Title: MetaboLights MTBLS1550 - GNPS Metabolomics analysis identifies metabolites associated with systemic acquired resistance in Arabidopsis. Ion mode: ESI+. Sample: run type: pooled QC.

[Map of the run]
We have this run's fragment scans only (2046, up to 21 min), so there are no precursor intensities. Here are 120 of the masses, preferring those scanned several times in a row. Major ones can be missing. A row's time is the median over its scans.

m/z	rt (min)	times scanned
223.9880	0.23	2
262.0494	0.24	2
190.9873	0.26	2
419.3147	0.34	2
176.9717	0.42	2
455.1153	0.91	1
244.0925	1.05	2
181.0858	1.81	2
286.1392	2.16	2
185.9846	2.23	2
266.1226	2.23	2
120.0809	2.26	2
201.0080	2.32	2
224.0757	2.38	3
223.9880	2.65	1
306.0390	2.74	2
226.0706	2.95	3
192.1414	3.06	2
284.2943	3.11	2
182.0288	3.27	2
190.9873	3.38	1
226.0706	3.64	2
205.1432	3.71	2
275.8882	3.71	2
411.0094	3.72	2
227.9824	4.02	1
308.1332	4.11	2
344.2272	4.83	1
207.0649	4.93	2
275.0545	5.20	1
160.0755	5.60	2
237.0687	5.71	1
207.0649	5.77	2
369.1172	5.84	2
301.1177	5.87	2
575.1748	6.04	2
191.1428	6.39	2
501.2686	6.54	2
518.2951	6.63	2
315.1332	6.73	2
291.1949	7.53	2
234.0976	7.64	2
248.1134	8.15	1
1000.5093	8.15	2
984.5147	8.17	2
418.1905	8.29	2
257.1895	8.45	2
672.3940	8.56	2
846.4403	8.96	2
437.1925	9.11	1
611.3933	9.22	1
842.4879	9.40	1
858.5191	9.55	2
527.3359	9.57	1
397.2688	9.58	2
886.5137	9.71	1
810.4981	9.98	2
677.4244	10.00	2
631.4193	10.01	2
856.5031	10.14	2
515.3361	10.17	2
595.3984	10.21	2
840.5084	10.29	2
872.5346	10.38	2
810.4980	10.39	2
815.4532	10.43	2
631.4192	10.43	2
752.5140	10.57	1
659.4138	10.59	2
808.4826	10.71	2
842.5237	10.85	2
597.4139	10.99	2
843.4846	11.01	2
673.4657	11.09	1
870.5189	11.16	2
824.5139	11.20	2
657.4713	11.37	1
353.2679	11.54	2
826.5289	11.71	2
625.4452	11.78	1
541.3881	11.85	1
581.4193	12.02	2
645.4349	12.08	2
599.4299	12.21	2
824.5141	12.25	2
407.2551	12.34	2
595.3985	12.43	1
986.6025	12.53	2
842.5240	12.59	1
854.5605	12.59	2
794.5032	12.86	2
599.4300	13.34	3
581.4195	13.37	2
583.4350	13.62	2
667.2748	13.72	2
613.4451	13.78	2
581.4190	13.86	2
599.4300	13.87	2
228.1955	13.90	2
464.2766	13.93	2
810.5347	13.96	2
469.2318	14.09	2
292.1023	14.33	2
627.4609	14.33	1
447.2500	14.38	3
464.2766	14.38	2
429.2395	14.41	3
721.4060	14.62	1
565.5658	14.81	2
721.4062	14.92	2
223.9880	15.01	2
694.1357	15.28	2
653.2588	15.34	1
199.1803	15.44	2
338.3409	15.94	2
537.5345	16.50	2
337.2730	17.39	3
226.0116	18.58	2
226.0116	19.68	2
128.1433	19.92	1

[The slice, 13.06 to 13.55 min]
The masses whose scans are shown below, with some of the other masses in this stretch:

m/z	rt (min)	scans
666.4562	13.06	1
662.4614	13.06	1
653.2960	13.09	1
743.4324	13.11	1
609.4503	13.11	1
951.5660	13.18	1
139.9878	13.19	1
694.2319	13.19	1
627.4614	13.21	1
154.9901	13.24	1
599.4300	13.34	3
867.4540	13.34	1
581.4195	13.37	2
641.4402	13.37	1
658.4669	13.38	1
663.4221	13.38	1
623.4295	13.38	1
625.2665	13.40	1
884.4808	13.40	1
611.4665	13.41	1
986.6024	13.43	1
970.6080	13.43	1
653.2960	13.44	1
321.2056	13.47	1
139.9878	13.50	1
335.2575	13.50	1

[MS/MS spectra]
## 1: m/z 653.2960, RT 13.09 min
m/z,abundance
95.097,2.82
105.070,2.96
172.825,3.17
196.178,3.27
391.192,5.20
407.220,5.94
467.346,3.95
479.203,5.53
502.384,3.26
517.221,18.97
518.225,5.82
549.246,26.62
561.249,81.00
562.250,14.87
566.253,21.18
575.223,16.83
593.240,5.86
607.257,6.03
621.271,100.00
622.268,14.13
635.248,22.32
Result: C37H41N4O7+; most likely C37H40N4O7 as [M+H]+. No structure assigned. Estimated probability 0.91. Likely class: Tetrapyrroles and derivatives. A better scan would help confirm this.
Peak assignments: 621.271: C36H37N4O6+ (loss of CH4O); 607.257: C35H35N4O6+ (loss of C2H6O); 593.240: C34H33N4O6+ (loss of C3H8O); 561.249: C34H33N4O4+ (loss of C3H8O3); 549.246: C30H35N3O7+•; 517.221: C29H31N3O6+•; 479.203: C35H27O2+
Chance of each structure for C37H40N4O7 [M+H]+: C=Cc1c2[nH]c(c1C)C=C1N=C(C(=C(O)C(=O)OC)C3=NC(=CC4=NC(=C2)C(C)=C4CC)C(C)=C3C(=O)OC)C(CCC(=O)OC)C1C (13%); C=Cc1c(C)c2cc3nc(c4c5nc(cc6[nH]c(cc1[nH]2)c(C)c6CC)C(C)=C5C(=O)OC4(OC)C(=O)OC)C(CCC(=O)OC)C3C (9%); C=CC1=C(C)C2=NC1=Cc1[nH]c(c(CC)c1C)C=C1N=C(C(C(=O)OC)=C1C)C(C(=O)OC)=C1N=C(C2=CO)C(C)C1CCC(=O)OC (7%); not listed (71%)

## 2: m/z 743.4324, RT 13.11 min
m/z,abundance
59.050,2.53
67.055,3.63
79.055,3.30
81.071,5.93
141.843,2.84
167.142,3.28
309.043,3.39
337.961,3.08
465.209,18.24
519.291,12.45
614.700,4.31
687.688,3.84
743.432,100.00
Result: Ion formula probably C40H64NaO11+.

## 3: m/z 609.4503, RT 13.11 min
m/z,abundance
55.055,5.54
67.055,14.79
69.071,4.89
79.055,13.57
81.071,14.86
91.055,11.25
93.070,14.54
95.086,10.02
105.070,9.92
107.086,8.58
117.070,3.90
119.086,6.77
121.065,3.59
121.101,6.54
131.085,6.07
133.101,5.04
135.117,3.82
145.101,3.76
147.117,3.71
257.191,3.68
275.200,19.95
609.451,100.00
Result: The ion is C39H61O5+. Estimated probability 0.93.
Peak assignments: 609.451: C39H61O5+ (precursor); 275.200: C18H27O2+; 257.191: C18H25O+; 147.117: C11H15+; 145.101: C11H13+; 135.117: C10H15+; 133.101: C10H13+; 131.085: C10H11+; 121.101: C9H13+; 121.065: C8H9O+; 119.086: C9H11+; 117.070: C9H9+; 107.086: C8H11+; 105.070: C8H9+; 95.086: C7H11+; 93.070: C7H9+; 91.055: C7H7+; 81.071: C6H9+; 79.055: C6H7+; 69.071: C5H9+; 67.055: C5H7+; 55.055: C4H7+

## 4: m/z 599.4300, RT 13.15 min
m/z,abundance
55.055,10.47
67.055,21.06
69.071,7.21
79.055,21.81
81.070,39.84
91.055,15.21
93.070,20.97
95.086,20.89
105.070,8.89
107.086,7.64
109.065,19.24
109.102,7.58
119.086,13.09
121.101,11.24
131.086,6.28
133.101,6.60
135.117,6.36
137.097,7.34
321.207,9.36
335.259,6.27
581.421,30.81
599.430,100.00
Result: Ion formula probably C37H59O6+. Estimated probability 0.56.
Peak assignments: 599.430: C37H59O6+ (precursor); 581.421: C37H57O5+ (loss of H2O); 335.259: C21H35O3+; 321.207: C19H29O4+; 137.097: C9H13O+; 135.117: C10H15+; 133.101: C10H13+; 131.086: C10H11+; 121.101: C9H13+; 119.086: C9H11+; 109.102: C8H13+; 109.065: C7H9O+; 107.086: C8H11+; 105.070: C8H9+; 95.086: C7H11+; 93.070: C7H9+; 91.055: C7H7+; 81.070: C6H9+; 79.055: C6H7+; 69.071: C5H9+; 67.055: C5H7+; 55.055: C4H7+

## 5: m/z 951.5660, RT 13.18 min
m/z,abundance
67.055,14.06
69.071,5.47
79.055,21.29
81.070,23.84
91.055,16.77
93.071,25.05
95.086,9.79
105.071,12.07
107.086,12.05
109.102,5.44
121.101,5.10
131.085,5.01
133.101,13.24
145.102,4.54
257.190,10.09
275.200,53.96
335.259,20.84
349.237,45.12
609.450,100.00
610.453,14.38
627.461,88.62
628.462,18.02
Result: Precursor loses C12H20O10 to 627.461. Fragments with one fitting formula: 133.101 C10H13+, 131.085 C10H11+, 121.101 C9H13+, 109.102 C8H13+, 107.086 C8H11+, 105.071 C8H9+, 95.086 C7H11+, 93.071 C7H9+, 91.055 C7H7+, 81.070 C6H9+, 79.055 C6H7+.

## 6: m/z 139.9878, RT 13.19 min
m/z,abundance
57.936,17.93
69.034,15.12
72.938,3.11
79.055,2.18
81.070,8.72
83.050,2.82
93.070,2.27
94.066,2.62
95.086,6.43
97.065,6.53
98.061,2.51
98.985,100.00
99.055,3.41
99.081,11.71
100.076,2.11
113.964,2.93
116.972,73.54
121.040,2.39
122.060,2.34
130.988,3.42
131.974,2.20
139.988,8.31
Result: No confident match or formula.

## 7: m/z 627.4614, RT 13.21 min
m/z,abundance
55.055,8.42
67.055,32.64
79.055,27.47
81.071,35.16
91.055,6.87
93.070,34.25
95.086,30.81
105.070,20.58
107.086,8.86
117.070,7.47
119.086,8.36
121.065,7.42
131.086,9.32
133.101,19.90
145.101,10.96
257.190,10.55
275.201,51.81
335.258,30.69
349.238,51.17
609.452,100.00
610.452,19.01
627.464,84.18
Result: Ion formula probably C39H63O6+. Estimated probability 0.76.
Peak assignments: 627.464: C39H63O6+ (precursor); 609.452: C39H61O5+ (loss of H2O); 349.238: C21H33O4+; 275.201: C18H27O2+; 257.190: C18H25O+; 145.101: C11H13+; 133.101: C10H13+; 131.086: C10H11+; 121.065: C8H9O+; 119.086: C9H11+; 117.070: C9H9+; 107.086: C8H11+; 105.070: C8H9+; 95.086: C7H11+; 93.070: C7H9+; 91.055: C7H7+; 81.071: C6H9+; 79.055: C6H7+; 67.055: C5H7+; 55.055: C4H7+

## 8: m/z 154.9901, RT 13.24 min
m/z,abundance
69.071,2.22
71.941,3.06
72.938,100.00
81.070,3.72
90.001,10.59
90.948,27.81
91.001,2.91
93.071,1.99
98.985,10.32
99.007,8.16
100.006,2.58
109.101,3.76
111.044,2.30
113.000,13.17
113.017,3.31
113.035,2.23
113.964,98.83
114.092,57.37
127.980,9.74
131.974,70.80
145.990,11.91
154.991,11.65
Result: Likely iron adduct ion: FeC4H7N2O+. Estimated probability 0.96.

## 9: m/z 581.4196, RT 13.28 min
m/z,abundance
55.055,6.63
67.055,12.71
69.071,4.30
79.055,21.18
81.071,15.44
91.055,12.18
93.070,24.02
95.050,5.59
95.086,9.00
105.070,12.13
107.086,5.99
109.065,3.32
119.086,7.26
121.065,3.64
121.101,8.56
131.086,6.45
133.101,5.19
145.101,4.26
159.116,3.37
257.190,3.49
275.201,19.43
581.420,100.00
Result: Tentative formulas, best first: C37H57O5+ 0.83. If C37H57O5+: fragments: 275.201 C18H27O2+, 257.190 C18H25O+, 159.116 C12H15+, 145.101 C11H13+, 133.101 C10H13+, 131.086 C10H11+, 121.101 C9H13+, 121.065 C8H9O+, 119.086 C9H11+, 109.065 C7H9O+, 107.086 C8H11+, 105.070 C8H9+, 95.086 C7H11+, 95.050 C6H7O+, 93.070 C7H9+, 91.055 C7H7+, 81.071 C6H9+, 79.055 C6H7+, 69.071 C5H9+, 67.055 C5H7+, 55.055 C4H7+.

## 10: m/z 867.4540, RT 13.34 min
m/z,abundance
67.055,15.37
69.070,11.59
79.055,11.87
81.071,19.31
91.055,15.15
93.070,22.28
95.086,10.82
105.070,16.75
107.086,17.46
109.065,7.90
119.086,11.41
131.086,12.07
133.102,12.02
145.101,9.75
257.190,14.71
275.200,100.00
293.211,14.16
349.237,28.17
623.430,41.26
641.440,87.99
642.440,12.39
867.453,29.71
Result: Fragments with one fitting formula: 145.101 C11H13+, 133.102 C10H13+, 131.086 C10H11+, 119.086 C9H11+, 109.065 C7H9O+, 107.086 C8H11+, 105.070 C8H9+, 95.086 C7H11+, 93.070 C7H9+, 91.055 C7H7+, 79.055 C6H7+, 69.070 C5H9+.

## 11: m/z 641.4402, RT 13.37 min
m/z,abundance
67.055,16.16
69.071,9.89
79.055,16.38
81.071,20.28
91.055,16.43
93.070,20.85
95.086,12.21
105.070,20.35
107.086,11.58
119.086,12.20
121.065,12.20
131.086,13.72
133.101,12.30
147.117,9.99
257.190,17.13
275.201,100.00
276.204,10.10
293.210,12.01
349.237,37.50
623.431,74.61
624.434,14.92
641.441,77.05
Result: Ion formula probably C39H61O7+. Estimated probability 0.72.
Peak assignments: 641.441: C39H61O7+ (precursor); 623.431: C39H59O6+ (loss of H2O); 349.237: C21H33O4+; 275.201: C18H27O2+; 257.190: C18H25O+; 147.117: C11H15+; 133.101: C10H13+; 131.086: C10H11+; 121.065: C8H9O+; 119.086: C9H11+; 107.086: C8H11+; 105.070: C8H9+; 95.086: C7H11+; 93.070: C7H9+; 91.055: C7H7+; 81.071: C6H9+; 79.055: C6H7+; 69.071: C5H9+; 67.055: C5H7+

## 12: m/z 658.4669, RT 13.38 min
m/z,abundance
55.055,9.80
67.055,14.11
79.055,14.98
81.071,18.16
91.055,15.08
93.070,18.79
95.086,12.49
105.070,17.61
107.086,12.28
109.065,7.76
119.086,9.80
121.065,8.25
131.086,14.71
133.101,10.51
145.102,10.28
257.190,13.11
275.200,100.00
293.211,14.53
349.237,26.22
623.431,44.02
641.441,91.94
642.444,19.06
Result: C39H64NO7+; most likely C39H60O7 as [M+NH4]+. No structure assigned. Estimated probability 0.97.
Peak assignments: 641.441: C39H61O7+ (loss of NH3); 623.431: C39H59O6+ (loss of H2O + NH3); 349.237: C21H33O4+; 293.211: C18H29O3+; 275.200: C18H27O2+; 257.190: C18H25O+; 145.102: C11H13+; 133.101: C10H13+; 131.086: C10H11+; 121.065: C8H9O+; 119.086: C9H11+; 109.065: C7H9O+; 107.086: C8H11+; 105.070: C8H9+; 95.086: C7H11+; 93.070: C7H9+; 91.055: C7H7+; 81.071: C6H9+; 79.055: C6H7+; 67.055: C5H7+; 55.055: C4H7+
Chance of each structure for C39H60O7 [M+NH4]+: CCC=CCC1C(=O)C=CC1CCCCCCCC(=O)OCC(CO)OC(=O)CCCCCCCC1C=CC(=O)C1CC=CCC (in silico) (8%); CCC=CCC1C(=O)C=CC1CCCCCCCC(=O)OCC(O)COC(=O)CCCCCCCC1C=CC(=O)C1CC=CCC (in silico) (3%); not listed (89%)

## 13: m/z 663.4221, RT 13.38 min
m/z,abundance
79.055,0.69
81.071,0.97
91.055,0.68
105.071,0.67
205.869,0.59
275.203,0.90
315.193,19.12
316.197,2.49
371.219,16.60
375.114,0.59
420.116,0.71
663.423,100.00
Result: Appears at about the same time as scan 12, and together they fit one molecule, C39H60O7, as [M+NH4]+ there and [M+Na]+ here. So this ion is probably C39H60NaO7+.
Peak assignments: 663.423: C39H60NaO7+ (precursor); 315.193: C18H28NaO3+; 81.071: C6H9+
Chance of each structure for C39H60O7 [M+Na]+: CCC=CCC1C(=O)C=CC1CCCCCCCC(=O)OCC(CO)OC(=O)CCCCCCCC1C=CC(=O)C1CC=CCC (in silico) (13%); not listed (87%)

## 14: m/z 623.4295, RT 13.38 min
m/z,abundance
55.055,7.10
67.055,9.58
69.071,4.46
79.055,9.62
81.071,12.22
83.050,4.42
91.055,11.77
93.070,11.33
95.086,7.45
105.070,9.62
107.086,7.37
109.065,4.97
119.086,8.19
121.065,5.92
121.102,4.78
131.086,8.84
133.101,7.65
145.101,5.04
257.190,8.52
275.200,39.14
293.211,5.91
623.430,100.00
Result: Comes out with scan 12, and together they fit one molecule, C39H60O7, as [M+NH4]+ there and [M+H-H2O]+ here. That would make the ion C39H59O6+.
Peak assignments: 623.430: C39H59O6+ (precursor); 293.211: C18H29O3+; 275.200: C18H27O2+; 257.190: C18H25O+; 145.101: C11H13+; 133.101: C10H13+; 131.086: C10H11+; 121.102: C9H13+; 121.065: C8H9O+; 119.086: C9H11+; 109.065: C7H9O+; 107.086: C8H11+; 105.070: C8H9+; 95.086: C7H11+; 93.070: C7H9+; 91.055: C7H7+; 83.050: C5H7O+; 81.071: C6H9+; 79.055: C6H7+; 69.071: C5H9+; 67.055: C5H7+; 55.055: C4H7+

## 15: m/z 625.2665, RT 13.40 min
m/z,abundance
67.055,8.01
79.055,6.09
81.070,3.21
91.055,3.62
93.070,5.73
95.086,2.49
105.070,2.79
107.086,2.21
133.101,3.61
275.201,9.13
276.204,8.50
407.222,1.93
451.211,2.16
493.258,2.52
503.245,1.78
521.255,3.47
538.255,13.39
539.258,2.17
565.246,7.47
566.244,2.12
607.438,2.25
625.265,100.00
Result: Ion formula probably C35H37N4O7+. A better scan would help confirm this. Estimated probability 0.70.
Peak assignments: 625.265: C35H37N4O7+ (precursor); 565.246: C33H33N4O5+ (loss of C2H4O2); 407.222: C26H31O4+; 275.201: C18H27O2+; 133.101: C10H13+; 107.086: C8H11+; 105.070: C8H9+; 95.086: C7H11+; 93.070: C7H9+; 91.055: C7H7+; 81.070: C6H9+; 79.055: C6H7+; 67.055: C5H7+

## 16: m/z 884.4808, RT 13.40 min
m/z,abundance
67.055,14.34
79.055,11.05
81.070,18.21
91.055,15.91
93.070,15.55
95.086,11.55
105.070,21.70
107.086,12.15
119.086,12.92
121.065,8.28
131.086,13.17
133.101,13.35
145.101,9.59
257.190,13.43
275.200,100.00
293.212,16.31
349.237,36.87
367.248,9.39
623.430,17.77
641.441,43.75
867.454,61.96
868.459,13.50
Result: Fragments with one fitting formula: 145.101 C11H13+, 133.101 C10H13+, 131.086 C10H11+, 121.065 C8H9O+, 119.086 C9H11+, 107.086 C8H11+, 105.070 C8H9+, 95.086 C7H11+, 93.070 C7H9+, 91.055 C7H7+, 81.070 C6H9+, 79.055 C6H7+.

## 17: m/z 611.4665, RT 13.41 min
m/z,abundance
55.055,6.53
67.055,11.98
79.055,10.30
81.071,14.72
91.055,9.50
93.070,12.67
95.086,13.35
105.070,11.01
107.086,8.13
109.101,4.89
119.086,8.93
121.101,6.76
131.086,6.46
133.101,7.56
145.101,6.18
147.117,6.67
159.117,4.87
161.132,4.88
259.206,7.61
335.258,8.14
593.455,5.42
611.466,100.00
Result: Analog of DG 36:6; mass difference -2.0157, -H2. (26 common, 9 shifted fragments) Likely C39H62O5, observed as [M+H]+. Likely change: two fewer hydrogens (one more ring or double bond). The formula is firmer than the structure.
Peak assignments: 611.466: C39H63O5+ (precursor); 259.206: C18H27O+; 161.132: C12H17+; 159.117: C12H15+; 147.117: C11H15+; 145.101: C11H13+; 133.101: C10H13+; 131.086: C10H11+; 121.101: C9H13+; 119.086: C9H11+; 109.101: C8H13+; 107.086: C8H11+; 105.070: C8H9+; 95.086: C7H11+; 93.070: C7H9+; 91.055: C7H7+; 81.071: C6H9+; 79.055: C6H7+; 67.055: C5H7+; 55.055: C4H7+

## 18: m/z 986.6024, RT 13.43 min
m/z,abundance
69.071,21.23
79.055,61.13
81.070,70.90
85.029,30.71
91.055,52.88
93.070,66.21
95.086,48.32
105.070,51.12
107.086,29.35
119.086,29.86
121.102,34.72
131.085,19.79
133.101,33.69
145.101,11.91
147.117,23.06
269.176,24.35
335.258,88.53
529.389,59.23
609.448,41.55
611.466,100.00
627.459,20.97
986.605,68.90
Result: Fragments with one fitting formula: 147.117 C11H15+, 145.101 C11H13+, 133.101 C10H13+, 131.085 C10H11+, 121.102 C9H13+, 119.086 C9H11+, 107.086 C8H11+, 105.070 C8H9+, 95.086 C7H11+, 93.070 C7H9+, 91.055 C7H7+, 85.029 C4H5O2+, 81.070 C6H9+, 79.055 C6H7+.

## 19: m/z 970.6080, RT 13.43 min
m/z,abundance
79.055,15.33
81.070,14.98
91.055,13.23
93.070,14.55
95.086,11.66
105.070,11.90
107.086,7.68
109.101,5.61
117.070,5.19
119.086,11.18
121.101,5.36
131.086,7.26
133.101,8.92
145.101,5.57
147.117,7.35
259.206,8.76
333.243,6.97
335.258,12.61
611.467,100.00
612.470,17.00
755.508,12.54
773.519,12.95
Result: Fragments with one fitting formula: 147.117 C11H15+, 145.101 C11H13+, 133.101 C10H13+, 131.086 C10H11+, 121.101 C9H13+, 119.086 C9H11+, 117.070 C9H9+, 109.101 C8H13+, 107.086 C8H11+, 105.070 C8H9+, 95.086 C7H11+, 93.070 C7H9+, 91.055 C7H7+, 81.070 C6H9+, 79.055 C6H7+.

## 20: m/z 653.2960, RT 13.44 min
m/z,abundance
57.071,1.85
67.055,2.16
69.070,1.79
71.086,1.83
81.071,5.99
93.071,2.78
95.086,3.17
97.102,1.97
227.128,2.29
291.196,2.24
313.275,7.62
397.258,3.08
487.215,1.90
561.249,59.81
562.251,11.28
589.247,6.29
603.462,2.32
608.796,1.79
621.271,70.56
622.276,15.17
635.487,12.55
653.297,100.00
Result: C37H41N4O7+; most likely C37H40N4O7 as [M+H]+. No structure assigned. Estimated probability 0.94. Likely class: Tetrapyrroles and derivatives.
Peak assignments: 653.297: C37H41N4O7+ (precursor); 621.271: C36H37N4O6+ (loss of CH4O); 589.247: C35H33N4O5+; 561.249: C31H35N3O7+•; 95.086: C7H11+; 81.071: C6H9+
Chance of each structure for C37H40N4O7 [M+H]+: C=Cc1c2[nH]c(c1C)C=C1N=C(C(=C(O)C(=O)OC)C3=NC(=CC4=NC(=C2)C(C)=C4CC)C(C)=C3C(=O)OC)C(CCC(=O)OC)C1C (14%); C=Cc1c(C)c2cc3nc(c4c5nc(cc6[nH]c(cc1[nH]2)c(C)c6CC)C(C)=C5C(=O)OC4(OC)C(=O)OC)C(CCC(=O)OC)C3C (9%); C=CC1=C(C)C2=NC1=Cc1[nH]c(c(CC)c1C)C=C1N=C(C(C(=O)OC)=C1C)C(C(=O)OC)=C1N=C(C2=CO)C(C)C1CCC(=O)OC (8%); not listed (69%)

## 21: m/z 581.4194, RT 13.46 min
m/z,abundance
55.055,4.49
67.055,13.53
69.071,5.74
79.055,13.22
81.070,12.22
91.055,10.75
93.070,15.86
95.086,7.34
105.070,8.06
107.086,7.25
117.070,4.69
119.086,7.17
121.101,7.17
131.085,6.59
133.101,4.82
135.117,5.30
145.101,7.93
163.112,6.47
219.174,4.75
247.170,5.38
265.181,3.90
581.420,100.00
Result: Fragments with one fitting formula: 163.112 C11H15O+, 145.101 C11H13+, 135.117 C10H15+, 133.101 C10H13+, 131.085 C10H11+, 121.101 C9H13+, 119.086 C9H11+, 117.070 C9H9+, 107.086 C8H11+, 105.070 C8H9+, 95.086 C7H11+, 93.070 C7H9+, 91.055 C7H7+, 81.070 C6H9+, 79.055 C6H7+.

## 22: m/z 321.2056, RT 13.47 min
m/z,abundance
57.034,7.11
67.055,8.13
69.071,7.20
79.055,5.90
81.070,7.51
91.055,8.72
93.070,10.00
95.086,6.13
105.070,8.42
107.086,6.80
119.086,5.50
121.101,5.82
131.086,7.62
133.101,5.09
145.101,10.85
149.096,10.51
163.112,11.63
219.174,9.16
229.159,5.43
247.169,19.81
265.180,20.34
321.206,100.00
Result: The ion is C19H29O4+. Estimated probability 0.99.
Peak assignments: 321.206: C19H29O4+ (precursor); 265.180: C16H25O3+ (loss of C3H4O); 247.169: C16H23O2+ (loss of C3H6O2); 229.159: C16H21O+ (loss of C3H8O3); 219.174: C15H23O+ (loss of C4H6O3); 163.112: C11H15O+ (loss of C8H14O3); 149.096: C10H13O+ (loss of C9H16O3); 145.101: C11H13+ (loss of C8H16O4); 133.101: C10H13+ (loss of C9H16O4); 131.086: C10H11+ (loss of C9H18O4); 121.101: C9H13+; 119.086: C9H11+; 107.086: C8H11+; 105.070: C8H9+; 95.086: C7H11+; 93.070: C7H9+; 91.055: C7H7+; 81.070: C6H9+; 79.055: C6H7+; 69.071: C5H9+; 67.055: C5H7+; 57.034: C3H5O+

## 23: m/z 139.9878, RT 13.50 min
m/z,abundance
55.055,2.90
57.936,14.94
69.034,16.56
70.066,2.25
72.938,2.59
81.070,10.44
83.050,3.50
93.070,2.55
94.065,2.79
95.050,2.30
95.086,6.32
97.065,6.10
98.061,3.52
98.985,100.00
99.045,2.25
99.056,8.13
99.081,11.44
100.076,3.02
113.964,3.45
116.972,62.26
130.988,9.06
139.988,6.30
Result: Not annotated.

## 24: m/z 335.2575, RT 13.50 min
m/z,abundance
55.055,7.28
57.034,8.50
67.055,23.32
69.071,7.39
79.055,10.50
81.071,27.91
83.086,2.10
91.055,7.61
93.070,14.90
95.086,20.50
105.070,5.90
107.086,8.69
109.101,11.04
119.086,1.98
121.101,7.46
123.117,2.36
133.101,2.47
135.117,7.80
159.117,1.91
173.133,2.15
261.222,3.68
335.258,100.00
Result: Tentatively the lipid MG 18:3 (C21H36O4, [M+H-H2O]+). Estimated probability 0.50.
Peak assignments: 335.258: C21H35O3+ (precursor); 261.222: C18H29O+ (loss of C3H6O2); 173.133: C13H17+ (loss of C8H18O3); 159.117: C12H15+ (loss of C9H20O3); 135.117: C10H15+; 133.101: C10H13+; 123.117: C9H15+; 121.101: C9H13+; 119.086: C9H11+; 109.101: C8H13+; 107.086: C8H11+; 105.070: C8H9+; 95.086: C7H11+; 93.070: C7H9+; 91.055: C7H7+; 83.086: C6H11+; 81.071: C6H9+; 79.055: C6H7+; 69.071: C5H9+; 67.055: C5H7+; 57.034: C3H5O+; 55.055: C4H7+

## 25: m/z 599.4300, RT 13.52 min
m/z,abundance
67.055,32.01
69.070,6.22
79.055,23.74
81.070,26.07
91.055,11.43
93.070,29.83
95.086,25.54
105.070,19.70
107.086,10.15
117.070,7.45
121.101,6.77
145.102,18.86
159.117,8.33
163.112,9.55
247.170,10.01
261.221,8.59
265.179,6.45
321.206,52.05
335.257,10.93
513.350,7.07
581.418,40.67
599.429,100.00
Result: C37H59O6+; most likely C37H58O6 as [M+H]+. No structure assigned. Estimated probability 0.82.
Peak assignments: 599.429: C37H59O6+ (precursor); 321.206: C19H29O4+; 261.221: C18H29O+; 247.170: C16H23O2+; 163.112: C11H15O+; 159.117: C12H15+; 145.102: C11H13+; 121.101: C9H13+; 117.070: C9H9+; 107.086: C8H11+; 105.070: C8H9+; 95.086: C7H11+; 93.070: C7H9+; 91.055: C7H7+; 81.070: C6H9+; 79.055: C6H7+; 69.070: C5H9+; 67.055: C5H7+

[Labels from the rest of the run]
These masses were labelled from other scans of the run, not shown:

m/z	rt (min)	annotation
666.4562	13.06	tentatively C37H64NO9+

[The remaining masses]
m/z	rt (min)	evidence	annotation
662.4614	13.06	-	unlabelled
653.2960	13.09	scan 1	probably C37H40N4O7 [M+H]+
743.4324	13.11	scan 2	tentatively C40H64NaO11+
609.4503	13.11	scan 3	C39H61O5+
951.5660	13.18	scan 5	unlabelled
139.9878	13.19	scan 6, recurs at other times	unlabelled (perhaps background, or a peak's tail)
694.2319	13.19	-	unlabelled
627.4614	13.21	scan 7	tentatively C39H63O6+
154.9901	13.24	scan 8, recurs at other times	probably an iron adduct ion (perhaps background, or a peak's tail)
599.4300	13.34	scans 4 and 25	probably C37H58O6 [M+H]+
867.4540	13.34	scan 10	unlabelled
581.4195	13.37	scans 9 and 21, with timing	probably [M+H-H2O]+ of the molecule that gives 599.4300 (C37H58O6)
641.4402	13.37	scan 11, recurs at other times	tentatively C39H61O7+ (perhaps background, or a peak's tail)
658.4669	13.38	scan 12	probably C39H60O7 [M+NH4]+
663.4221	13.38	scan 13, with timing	probably [M+Na]+ of the molecule that gives 658.4669 (C39H60O7)
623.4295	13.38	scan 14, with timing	probably [M+H-H2O]+ of the molecule that gives 658.4669 (C39H60O7)
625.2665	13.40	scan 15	tentatively C35H37N4O7+
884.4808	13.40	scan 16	unlabelled
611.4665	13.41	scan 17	probably C39H62O5 [M+H]+
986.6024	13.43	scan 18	unlabelled
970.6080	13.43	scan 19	unlabelled
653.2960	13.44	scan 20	probably C37H40N4O7 [M+H]+
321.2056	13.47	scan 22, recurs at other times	C19H29O4+ (perhaps background, or a peak's tail)
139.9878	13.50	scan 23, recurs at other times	unlabelled (perhaps background, or a peak's tail)
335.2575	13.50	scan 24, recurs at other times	tentatively MG 18:3, C21H36O4 [M+H-H2O]+ (perhaps background, or a peak's tail)

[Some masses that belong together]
- At 13.34 min, 2 masses probably come from one molecule, C37H58O6: 599.4300 [M+H]+ and 581.4195 [M+H-H2O]+.
- At 13.38 min, 3 masses probably come from one molecule, C39H60O7: 658.4669 [M+NH4]+, 663.4221 [M+Na]+ and 623.4295 [M+H-H2O]+.